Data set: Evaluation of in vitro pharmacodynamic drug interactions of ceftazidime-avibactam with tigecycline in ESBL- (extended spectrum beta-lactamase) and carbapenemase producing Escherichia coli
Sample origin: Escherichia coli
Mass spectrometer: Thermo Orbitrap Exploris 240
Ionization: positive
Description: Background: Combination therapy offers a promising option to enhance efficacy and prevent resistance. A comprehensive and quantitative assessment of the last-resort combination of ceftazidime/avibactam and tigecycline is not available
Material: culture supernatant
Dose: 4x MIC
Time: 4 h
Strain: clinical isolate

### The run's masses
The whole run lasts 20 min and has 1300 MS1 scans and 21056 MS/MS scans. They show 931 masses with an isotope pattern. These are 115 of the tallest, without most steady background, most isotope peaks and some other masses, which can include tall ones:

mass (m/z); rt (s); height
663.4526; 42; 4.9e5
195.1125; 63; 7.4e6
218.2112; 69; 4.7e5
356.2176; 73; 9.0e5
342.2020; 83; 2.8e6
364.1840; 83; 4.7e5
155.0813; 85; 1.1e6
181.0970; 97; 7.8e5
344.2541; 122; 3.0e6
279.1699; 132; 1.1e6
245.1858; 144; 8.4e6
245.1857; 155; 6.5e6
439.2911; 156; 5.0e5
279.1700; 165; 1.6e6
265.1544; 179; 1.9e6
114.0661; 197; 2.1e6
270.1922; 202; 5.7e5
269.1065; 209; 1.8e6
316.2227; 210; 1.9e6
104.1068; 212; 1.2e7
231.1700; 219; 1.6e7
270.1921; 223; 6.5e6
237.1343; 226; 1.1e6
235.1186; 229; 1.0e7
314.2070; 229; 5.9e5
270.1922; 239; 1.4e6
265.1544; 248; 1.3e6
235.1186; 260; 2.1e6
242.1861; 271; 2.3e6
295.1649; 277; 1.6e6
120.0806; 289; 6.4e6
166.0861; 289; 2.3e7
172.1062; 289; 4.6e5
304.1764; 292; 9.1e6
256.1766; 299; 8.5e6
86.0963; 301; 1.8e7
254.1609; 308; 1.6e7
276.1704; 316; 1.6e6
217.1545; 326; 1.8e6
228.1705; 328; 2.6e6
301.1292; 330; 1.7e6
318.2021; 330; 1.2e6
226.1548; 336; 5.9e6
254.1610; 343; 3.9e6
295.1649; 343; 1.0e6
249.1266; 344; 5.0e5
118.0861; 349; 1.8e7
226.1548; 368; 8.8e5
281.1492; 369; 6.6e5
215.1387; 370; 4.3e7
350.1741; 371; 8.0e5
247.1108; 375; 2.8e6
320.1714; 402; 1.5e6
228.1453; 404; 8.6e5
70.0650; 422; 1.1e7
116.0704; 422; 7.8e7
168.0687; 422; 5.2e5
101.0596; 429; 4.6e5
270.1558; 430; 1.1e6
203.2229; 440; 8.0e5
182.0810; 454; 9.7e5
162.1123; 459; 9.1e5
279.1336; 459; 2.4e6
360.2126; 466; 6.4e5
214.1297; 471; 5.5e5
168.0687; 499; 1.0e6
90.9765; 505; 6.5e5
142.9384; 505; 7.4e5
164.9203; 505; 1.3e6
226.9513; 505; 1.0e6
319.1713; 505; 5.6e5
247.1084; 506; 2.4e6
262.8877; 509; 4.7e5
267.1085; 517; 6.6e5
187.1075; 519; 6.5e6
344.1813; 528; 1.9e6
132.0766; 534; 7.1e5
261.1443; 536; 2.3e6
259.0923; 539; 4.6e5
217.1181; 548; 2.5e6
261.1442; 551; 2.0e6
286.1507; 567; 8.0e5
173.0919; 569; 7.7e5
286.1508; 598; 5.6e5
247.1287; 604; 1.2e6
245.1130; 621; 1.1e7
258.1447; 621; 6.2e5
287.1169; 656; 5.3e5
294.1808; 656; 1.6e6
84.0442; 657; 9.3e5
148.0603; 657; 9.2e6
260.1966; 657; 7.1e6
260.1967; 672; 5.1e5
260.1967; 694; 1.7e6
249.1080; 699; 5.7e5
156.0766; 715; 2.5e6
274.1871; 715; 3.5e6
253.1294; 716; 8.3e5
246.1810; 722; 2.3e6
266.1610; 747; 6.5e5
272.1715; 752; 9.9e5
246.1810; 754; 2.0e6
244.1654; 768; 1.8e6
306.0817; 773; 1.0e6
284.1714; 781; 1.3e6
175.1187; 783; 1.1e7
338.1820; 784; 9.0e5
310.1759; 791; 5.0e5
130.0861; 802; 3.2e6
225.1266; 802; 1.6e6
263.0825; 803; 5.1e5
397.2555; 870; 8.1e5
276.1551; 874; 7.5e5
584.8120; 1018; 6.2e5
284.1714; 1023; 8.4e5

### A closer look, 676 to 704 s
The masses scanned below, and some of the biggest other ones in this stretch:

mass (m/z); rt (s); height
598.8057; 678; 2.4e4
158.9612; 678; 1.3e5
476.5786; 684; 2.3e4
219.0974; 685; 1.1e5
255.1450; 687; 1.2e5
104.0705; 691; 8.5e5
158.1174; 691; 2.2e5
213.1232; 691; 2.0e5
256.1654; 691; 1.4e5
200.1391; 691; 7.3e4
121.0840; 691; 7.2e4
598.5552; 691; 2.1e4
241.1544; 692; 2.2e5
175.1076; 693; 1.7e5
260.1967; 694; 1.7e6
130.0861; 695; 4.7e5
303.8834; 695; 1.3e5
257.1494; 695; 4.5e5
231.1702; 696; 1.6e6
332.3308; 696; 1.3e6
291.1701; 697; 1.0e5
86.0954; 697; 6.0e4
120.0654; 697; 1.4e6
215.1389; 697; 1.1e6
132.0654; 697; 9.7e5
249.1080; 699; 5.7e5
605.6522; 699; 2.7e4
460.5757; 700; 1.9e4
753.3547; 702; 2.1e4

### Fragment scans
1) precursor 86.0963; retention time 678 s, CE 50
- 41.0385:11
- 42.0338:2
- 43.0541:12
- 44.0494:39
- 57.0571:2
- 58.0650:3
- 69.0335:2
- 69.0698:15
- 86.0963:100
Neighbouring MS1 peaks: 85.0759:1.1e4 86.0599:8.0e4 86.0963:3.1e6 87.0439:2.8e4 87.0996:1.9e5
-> The ion is C5H12N+. Possibly formed in the source.
Annotated peaks:
- 86.0963 = C5H12N+ precursor
- 69.0698 = C5H9+ loss of NH3
- 58.0650 = C3H8N+ loss of C2H4
- 44.0494 = C2H6N+ loss of C3H6
- 43.0541 = C3H7+ loss of C2H5N
- 42.0338 = C2H4N+ loss of C3H8
- 41.0385 = C3H5+ loss of C2H7N

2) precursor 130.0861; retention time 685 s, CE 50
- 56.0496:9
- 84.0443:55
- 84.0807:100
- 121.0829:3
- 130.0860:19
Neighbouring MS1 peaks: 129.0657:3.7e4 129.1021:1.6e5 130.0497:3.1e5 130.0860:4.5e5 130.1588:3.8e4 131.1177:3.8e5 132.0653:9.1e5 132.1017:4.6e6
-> Tentatively Pipecolic acid, O=C(O)C1CCCCN1 (C6H11NO2, [M+H]+). Class: Carboxylic acids and derivatives.
Annotated peaks:
- 130.0860 = C6H12NO2+ precursor
- 84.0807 = C5H10N+ loss of CH2O2
- 84.0443 = C4H6NO+ loss of C2H6O
- 56.0496 = C3H6N+ loss of C3H6O2
Candidates for C6H11NO2 [M+H]+, with the chance of each:
- Pipecolic acid, O=C(O)C1CCCCN1 (70%)
- something else (30%)

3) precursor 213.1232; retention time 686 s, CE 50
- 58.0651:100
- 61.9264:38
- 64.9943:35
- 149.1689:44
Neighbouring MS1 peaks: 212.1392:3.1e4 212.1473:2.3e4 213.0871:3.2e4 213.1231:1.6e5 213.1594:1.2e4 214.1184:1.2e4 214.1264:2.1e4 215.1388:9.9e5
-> Tentative composition C10H17N2O3+. Some main peaks are unassigned, so the spectrum may be mixed.

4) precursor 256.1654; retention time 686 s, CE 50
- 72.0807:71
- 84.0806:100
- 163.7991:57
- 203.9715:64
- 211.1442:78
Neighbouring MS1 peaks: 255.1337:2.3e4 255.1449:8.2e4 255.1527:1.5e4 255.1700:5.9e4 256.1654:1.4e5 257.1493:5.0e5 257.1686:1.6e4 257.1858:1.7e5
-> The ion is C12H22N3O3+. Class: Carboxylic acids and derivatives. A better scan would help confirm this.
Annotated peaks:
- 211.1442 = C11H19N2O2+ loss of CH3NO
- 84.0806 = C5H10N+ loss of C7H12N2O3
- 72.0807 = C4H10N+ loss of C8H12N2O3

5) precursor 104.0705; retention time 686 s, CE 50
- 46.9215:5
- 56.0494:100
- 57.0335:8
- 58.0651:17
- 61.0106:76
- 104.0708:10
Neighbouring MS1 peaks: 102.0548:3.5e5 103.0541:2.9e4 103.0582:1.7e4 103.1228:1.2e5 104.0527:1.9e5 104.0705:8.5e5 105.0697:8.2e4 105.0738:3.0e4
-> Ion C4H10NO2+, likely [M+H]+ of C4H9NO2; structure open.
Annotated peaks:
- 104.0708 = C4H10NO2+ precursor
- 58.0651 = C3H8N+ loss of CH2O2
- 57.0335 = C3H5O+ loss of CH5NO
- 56.0494 = C3H6N+ loss of CH4O2
Candidates for C4H9NO2 [M+H]+, with the chance of each:
- (3-aminooxetan-3-yl)methanol, NC1(CO)COC1 (11%)
- something else (89%)

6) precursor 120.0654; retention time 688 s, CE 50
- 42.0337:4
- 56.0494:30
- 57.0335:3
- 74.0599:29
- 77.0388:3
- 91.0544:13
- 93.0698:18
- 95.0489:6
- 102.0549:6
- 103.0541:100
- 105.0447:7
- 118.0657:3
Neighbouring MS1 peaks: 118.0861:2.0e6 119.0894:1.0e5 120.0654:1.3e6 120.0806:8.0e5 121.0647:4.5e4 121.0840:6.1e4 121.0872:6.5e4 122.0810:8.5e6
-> The ion is C4H10NO3+.

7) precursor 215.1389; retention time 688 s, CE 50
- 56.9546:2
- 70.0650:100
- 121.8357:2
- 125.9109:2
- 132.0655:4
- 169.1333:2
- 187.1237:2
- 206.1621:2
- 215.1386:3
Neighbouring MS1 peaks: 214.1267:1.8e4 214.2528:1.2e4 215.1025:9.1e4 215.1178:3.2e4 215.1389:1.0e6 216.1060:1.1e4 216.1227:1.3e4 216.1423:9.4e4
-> [M+H]+ of C10H18N2O3; probably H-Pro-Val-OH, CC(C)C(NC(=O)C1CCCN1)C(=O)O or a near isomer. Class: Carboxylic acids and derivatives.
Annotated peaks:
- 215.1386 = C10H19N2O3+ precursor
- 70.0650 = C4H8N+ loss of C6H11NO3

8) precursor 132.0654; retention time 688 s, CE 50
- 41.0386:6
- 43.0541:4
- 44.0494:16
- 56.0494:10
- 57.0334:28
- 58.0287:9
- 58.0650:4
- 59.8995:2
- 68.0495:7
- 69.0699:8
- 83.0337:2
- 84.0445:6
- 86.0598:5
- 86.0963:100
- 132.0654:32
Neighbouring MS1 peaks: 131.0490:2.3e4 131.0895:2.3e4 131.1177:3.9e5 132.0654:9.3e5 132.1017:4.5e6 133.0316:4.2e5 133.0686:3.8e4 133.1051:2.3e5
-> The ion is C5H10NO3+. Some main peaks are unassigned, so the spectrum may be mixed. The spectrum may be mixed.

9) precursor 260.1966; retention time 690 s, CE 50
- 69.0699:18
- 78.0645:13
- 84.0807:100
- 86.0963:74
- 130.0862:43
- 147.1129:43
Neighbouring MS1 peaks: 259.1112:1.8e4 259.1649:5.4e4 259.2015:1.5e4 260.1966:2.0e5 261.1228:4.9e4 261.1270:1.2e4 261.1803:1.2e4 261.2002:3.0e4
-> Ion C12H26N3O3+, likely [M+H]+ of C12H25N3O3; structure open. Class: Carboxylic acids and derivatives.
Annotated peaks:
- 147.1129 = C6H15N2O2+ loss of C6H11NO
- 130.0862 = C6H12NO2+ loss of C6H14N2O
- 86.0963 = C5H12N+ loss of C7H14N2O3
- 84.0807 = C5H10N+ loss of C7H16N2O3
- 69.0699 = C5H9+ loss of C7H17N3O3
Candidates for C12H25N3O3 [M+H]+, with the chance of each:
- isoleucyl-lysine, CCC(C)C(N)C(=O)NC(CCCCN)C(=O)O (20%)
- leucyllysine, CC(C)CC(N)C(=O)NC(CCCCN)C(=O)O (12%)
- something else (68%)

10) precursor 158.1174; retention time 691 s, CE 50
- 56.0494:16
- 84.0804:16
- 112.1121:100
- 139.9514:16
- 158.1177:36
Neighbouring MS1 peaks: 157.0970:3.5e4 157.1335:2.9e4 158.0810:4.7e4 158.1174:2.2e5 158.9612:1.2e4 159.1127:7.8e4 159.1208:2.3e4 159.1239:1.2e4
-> Ion C8H16NO2+, likely [M+H]+ of C8H15NO2; structure open. Class: Carboxylic acids and derivatives.
Annotated peaks:
- 158.1177 = C8H16NO2+ precursor
- 112.1121 = C7H14N+ loss of CH2O2
- 84.0804 = C5H10N+ loss of C3H6O2
- 56.0494 = C3H6N+ loss of C5H10O2

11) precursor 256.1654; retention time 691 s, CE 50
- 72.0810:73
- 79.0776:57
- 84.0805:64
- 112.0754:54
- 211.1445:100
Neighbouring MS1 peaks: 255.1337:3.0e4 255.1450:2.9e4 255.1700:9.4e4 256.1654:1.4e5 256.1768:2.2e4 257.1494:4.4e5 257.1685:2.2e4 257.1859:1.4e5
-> The ion is C12H22N3O3+. A better scan would help confirm this.
Annotated peaks:
- 211.1445 = C11H19N2O2+ loss of CH3NO
- 112.0754 = C6H10NO+ loss of C6H12N2O2
- 84.0805 = C5H10N+ loss of C7H12N2O3
- 72.0810 = C4H10N+ loss of C8H12N2O3

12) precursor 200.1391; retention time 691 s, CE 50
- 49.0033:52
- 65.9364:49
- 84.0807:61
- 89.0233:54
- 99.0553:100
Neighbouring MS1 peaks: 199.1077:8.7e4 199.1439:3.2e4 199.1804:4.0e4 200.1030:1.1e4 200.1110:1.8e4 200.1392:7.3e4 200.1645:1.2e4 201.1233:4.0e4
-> Tentative composition C9H18N3O2+.
Annotated peaks:
- 99.0553 = C4H7N2O+ loss of C5H11NO
- 84.0807 = C5H10N+ loss of C4H8N2O2

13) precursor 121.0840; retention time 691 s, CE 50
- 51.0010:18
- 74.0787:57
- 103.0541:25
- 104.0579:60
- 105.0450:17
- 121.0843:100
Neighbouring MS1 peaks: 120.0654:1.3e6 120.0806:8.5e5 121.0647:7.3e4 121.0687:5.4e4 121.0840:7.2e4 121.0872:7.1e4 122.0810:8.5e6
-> The ion is C8H10N+. What was isolated is the M+1 isotope of that ion. The spectrum may be mixed.

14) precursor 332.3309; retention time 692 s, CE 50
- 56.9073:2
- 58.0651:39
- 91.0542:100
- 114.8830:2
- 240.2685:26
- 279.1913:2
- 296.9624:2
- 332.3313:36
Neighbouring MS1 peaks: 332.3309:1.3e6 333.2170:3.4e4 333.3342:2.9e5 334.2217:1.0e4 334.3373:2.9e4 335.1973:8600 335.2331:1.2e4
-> The ion is C23H42N+. Class: Benzene and substituted derivatives.
Annotated peaks:
- 332.3313 = C23H42N+ precursor
- 240.2685 = C16H34N+ loss of C7H8
- 91.0542 = C7H7+
- 58.0651 = C3H8N+

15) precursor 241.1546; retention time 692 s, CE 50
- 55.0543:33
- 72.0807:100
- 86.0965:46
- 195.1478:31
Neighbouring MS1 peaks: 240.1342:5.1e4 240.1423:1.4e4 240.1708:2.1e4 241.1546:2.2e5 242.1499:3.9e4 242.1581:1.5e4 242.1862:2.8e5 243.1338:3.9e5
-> The ion is C12H21N2O3+.
Annotated peaks:
- 86.0965 = C5H12N+ loss of C7H9NO3
- 72.0807 = C4H10N+ loss of C8H11NO3
- 55.0543 = C4H7+ loss of C8H14N2O3

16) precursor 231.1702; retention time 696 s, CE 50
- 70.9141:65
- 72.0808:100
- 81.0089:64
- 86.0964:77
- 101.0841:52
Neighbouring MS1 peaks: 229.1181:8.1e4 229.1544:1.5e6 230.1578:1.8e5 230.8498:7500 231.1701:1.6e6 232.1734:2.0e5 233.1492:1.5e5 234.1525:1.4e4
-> Tentatively ValylIsoleucine, CCC(C)C(NC(=O)C(N)C(C)C)C(=O)O or a related isomer (C11H22N2O3, [M+H]+). A better scan would help confirm this.
Annotated peaks:
- 86.0964 = C5H12N+ loss of C6H11NO3
- 81.0089 = C3HN2O+
- 72.0808 = C4H10N+ loss of C7H13NO3

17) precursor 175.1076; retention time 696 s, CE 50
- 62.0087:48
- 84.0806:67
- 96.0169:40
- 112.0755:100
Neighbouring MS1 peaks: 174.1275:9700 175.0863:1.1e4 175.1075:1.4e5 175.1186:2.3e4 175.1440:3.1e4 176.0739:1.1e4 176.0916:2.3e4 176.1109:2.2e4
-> Ion C7H15N2O3+, likely [M+H]+ of C7H14N2O3; structure open. Class: Carboxylic acids and derivatives.
Annotated peaks:
- 112.0755 = C6H10NO+ loss of CH5NO2
- 84.0806 = C5H10N+ loss of C2H5NO3
Candidates for C7H14N2O3 [M+H]+, with the chance of each:
- N-epsilon-Formyl-L-lysine, NC(CCCCNC=O)C(=O)O (36%)
- something else (64%)

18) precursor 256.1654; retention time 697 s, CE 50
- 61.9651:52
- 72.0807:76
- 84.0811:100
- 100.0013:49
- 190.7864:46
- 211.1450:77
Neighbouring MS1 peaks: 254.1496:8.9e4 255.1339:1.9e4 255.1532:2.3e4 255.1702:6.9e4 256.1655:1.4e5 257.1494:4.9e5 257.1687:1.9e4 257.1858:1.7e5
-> Ion C12H22N3O3+, likely [M+H]+ of C12H21N3O3; structure open. Class: Carboxylic acids and derivatives.
Annotated peaks:
- 211.1450 = C11H19N2O2+ loss of CH3NO
- 84.0811 = C5H10N+ loss of C7H12N2O3
- 72.0807 = C4H10N+ loss of C8H12N2O3

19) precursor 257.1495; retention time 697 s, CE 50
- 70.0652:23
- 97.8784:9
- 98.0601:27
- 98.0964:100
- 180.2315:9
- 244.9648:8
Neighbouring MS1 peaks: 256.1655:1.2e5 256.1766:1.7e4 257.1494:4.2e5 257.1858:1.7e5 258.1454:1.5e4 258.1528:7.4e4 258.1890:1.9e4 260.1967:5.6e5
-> Ion C12H21N2O4+, likely [M+H]+ of C12H20N2O4; structure open. Class: Carboxylic acids and derivatives.
Annotated peaks:
- 98.0964 = C6H12N+ loss of C6H9NO4
- 98.0601 = C5H8NO+ loss of C7H13NO3
- 70.0652 = C4H8N+ loss of C8H13NO4
Candidates for C12H20N2O4 [M+H]+, with the chance of each:
- CCC(C)C(NC(=O)CN1CCCC1=O)C(=O)O (10%)
- CC(C)CC(NC(=O)C1CCCN1C=O)C(=O)O (in silico) (6%)
- CCC(C)C(NC(=O)C1CCCN1C=O)C(=O)O (in silico) (5%)
- CC(C)CC(NC(=O)CN1CCCC1=O)C(=O)O (3%)
- something else (76%)

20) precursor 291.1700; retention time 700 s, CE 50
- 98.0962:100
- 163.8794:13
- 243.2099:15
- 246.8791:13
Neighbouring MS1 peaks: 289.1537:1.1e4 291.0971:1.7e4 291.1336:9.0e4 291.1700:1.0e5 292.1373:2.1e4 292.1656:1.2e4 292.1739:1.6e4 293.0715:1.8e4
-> Ion C16H23N2O3+, likely [M+H]+ of C16H22N2O3; structure open. The spectrum may be mixed.
Annotated peaks:
- 98.0962 = C6H12N+ loss of C10H11NO3
Candidates for C16H22N2O3 [M+H]+, with the chance of each:
- ethyl piperidinoacetylaminobenzoate, CCOC(=O)c1ccc(NC(=O)CN2CCCCC2)cc1 (30%)
- something else (70%)

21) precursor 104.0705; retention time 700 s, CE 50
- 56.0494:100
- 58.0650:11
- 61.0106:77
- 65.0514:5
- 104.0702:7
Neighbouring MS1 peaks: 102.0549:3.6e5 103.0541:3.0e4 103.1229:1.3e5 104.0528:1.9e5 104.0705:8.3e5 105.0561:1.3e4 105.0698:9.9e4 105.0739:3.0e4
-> Ion C4H10NO2+, likely [M+H]+ of C4H9NO2; structure open.
Annotated peaks:
- 104.0702 = C4H10NO2+ precursor
- 58.0650 = C3H8N+ loss of CH2O2
- 56.0494 = C3H6N+ loss of CH4O2
Candidates for C4H9NO2 [M+H]+, with the chance of each:
- (3-aminooxetan-3-yl)methanol, NC1(CO)COC1 (11%)
- something else (89%)

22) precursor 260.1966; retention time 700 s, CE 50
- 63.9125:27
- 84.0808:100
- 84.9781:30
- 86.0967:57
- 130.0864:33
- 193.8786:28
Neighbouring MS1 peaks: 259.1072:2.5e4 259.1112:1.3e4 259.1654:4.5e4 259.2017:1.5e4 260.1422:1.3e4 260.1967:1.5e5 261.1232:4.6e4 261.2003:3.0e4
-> Tentatively H-Lys-Leu-OH, CC(C)CC(NC(=O)C(N)CCCCN)C(=O)O or a related isomer (C12H25N3O3, [M+H]+).
Annotated peaks:
- 130.0864 = C6H12NO2+ loss of C6H14N2O
- 86.0967 = C5H12N+ loss of C7H14N2O3
- 84.0808 = C5H10N+ loss of C7H16N2O3

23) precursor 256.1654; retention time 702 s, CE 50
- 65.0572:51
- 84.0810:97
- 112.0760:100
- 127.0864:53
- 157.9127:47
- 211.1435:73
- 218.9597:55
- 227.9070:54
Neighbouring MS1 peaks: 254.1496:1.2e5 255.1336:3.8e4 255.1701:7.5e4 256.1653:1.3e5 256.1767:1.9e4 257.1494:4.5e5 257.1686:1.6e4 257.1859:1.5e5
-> Tentative composition C12H22N3O3+.
Annotated peaks:
- 211.1435 = C11H19N2O2+ loss of CH3NO
- 127.0864 = C6H11N2O+ loss of C6H11NO2
- 112.0760 = C6H10NO+ loss of C6H12N2O2
- 84.0810 = C5H10N+ loss of C7H12N2O3

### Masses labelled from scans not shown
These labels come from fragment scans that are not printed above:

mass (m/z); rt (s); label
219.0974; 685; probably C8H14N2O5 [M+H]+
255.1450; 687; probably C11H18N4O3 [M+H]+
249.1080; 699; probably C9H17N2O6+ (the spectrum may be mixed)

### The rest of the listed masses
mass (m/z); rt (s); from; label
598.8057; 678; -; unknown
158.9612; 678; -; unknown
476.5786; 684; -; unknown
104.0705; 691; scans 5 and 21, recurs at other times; probably C4H9NO2 [M+H]+ (perhaps background, or a peak's tail)
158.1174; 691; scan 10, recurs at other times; probably C8H15NO2 [M+H]+ (perhaps background, or a peak's tail)
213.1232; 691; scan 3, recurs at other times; tentatively C10H17N2O3+ (the spectrum may be mixed) (perhaps background, or a peak's tail)
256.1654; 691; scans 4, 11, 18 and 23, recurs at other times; probably C12H21N3O3 [M+H]+ (perhaps background, or a peak's tail)
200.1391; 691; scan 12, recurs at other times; tentatively C9H18N3O2+ (perhaps background, or a peak's tail)
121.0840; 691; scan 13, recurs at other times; perhaps an isotope peak of C8H10N+ (perhaps background, or a peak's tail)
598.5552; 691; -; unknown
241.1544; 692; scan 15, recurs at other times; C12H21N2O3+ (perhaps background, or a peak's tail)
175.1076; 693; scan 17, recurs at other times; probably C7H14N2O3 [M+H]+ (perhaps background, or a peak's tail)
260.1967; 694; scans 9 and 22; tentatively H-Lys-Leu-OH or an isomer, C12H25N3O3 [M+H]+
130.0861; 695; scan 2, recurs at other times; tentatively Pipecolic acid, C6H11NO2 [M+H]+ (perhaps background, or a peak's tail)
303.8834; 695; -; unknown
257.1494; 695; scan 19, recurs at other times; probably C12H20N2O4 [M+H]+ (perhaps background, or a peak's tail)
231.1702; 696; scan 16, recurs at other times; tentatively ValylIsoleucine or an isomer, C11H22N2O3 [M+H]+ (perhaps background, or a peak's tail)
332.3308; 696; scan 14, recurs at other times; C23H42N+ (perhaps background, or a peak's tail)
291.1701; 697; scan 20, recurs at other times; probably C16H22N2O3 [M+H]+ (the spectrum may be mixed) (perhaps background, or a peak's tail)
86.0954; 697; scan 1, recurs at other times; C5H12N+ (perhaps background, or a peak's tail)
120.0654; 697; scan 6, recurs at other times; probably C4H10NO3+ (perhaps background, or a peak's tail)
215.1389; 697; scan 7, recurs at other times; likely H-Pro-Val-OH or an isomer, C10H18N2O3 [M+H]+ (perhaps background, or a peak's tail)
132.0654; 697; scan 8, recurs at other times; probably C5H10NO3+ (the spectrum may be mixed) (perhaps background, or a peak's tail)
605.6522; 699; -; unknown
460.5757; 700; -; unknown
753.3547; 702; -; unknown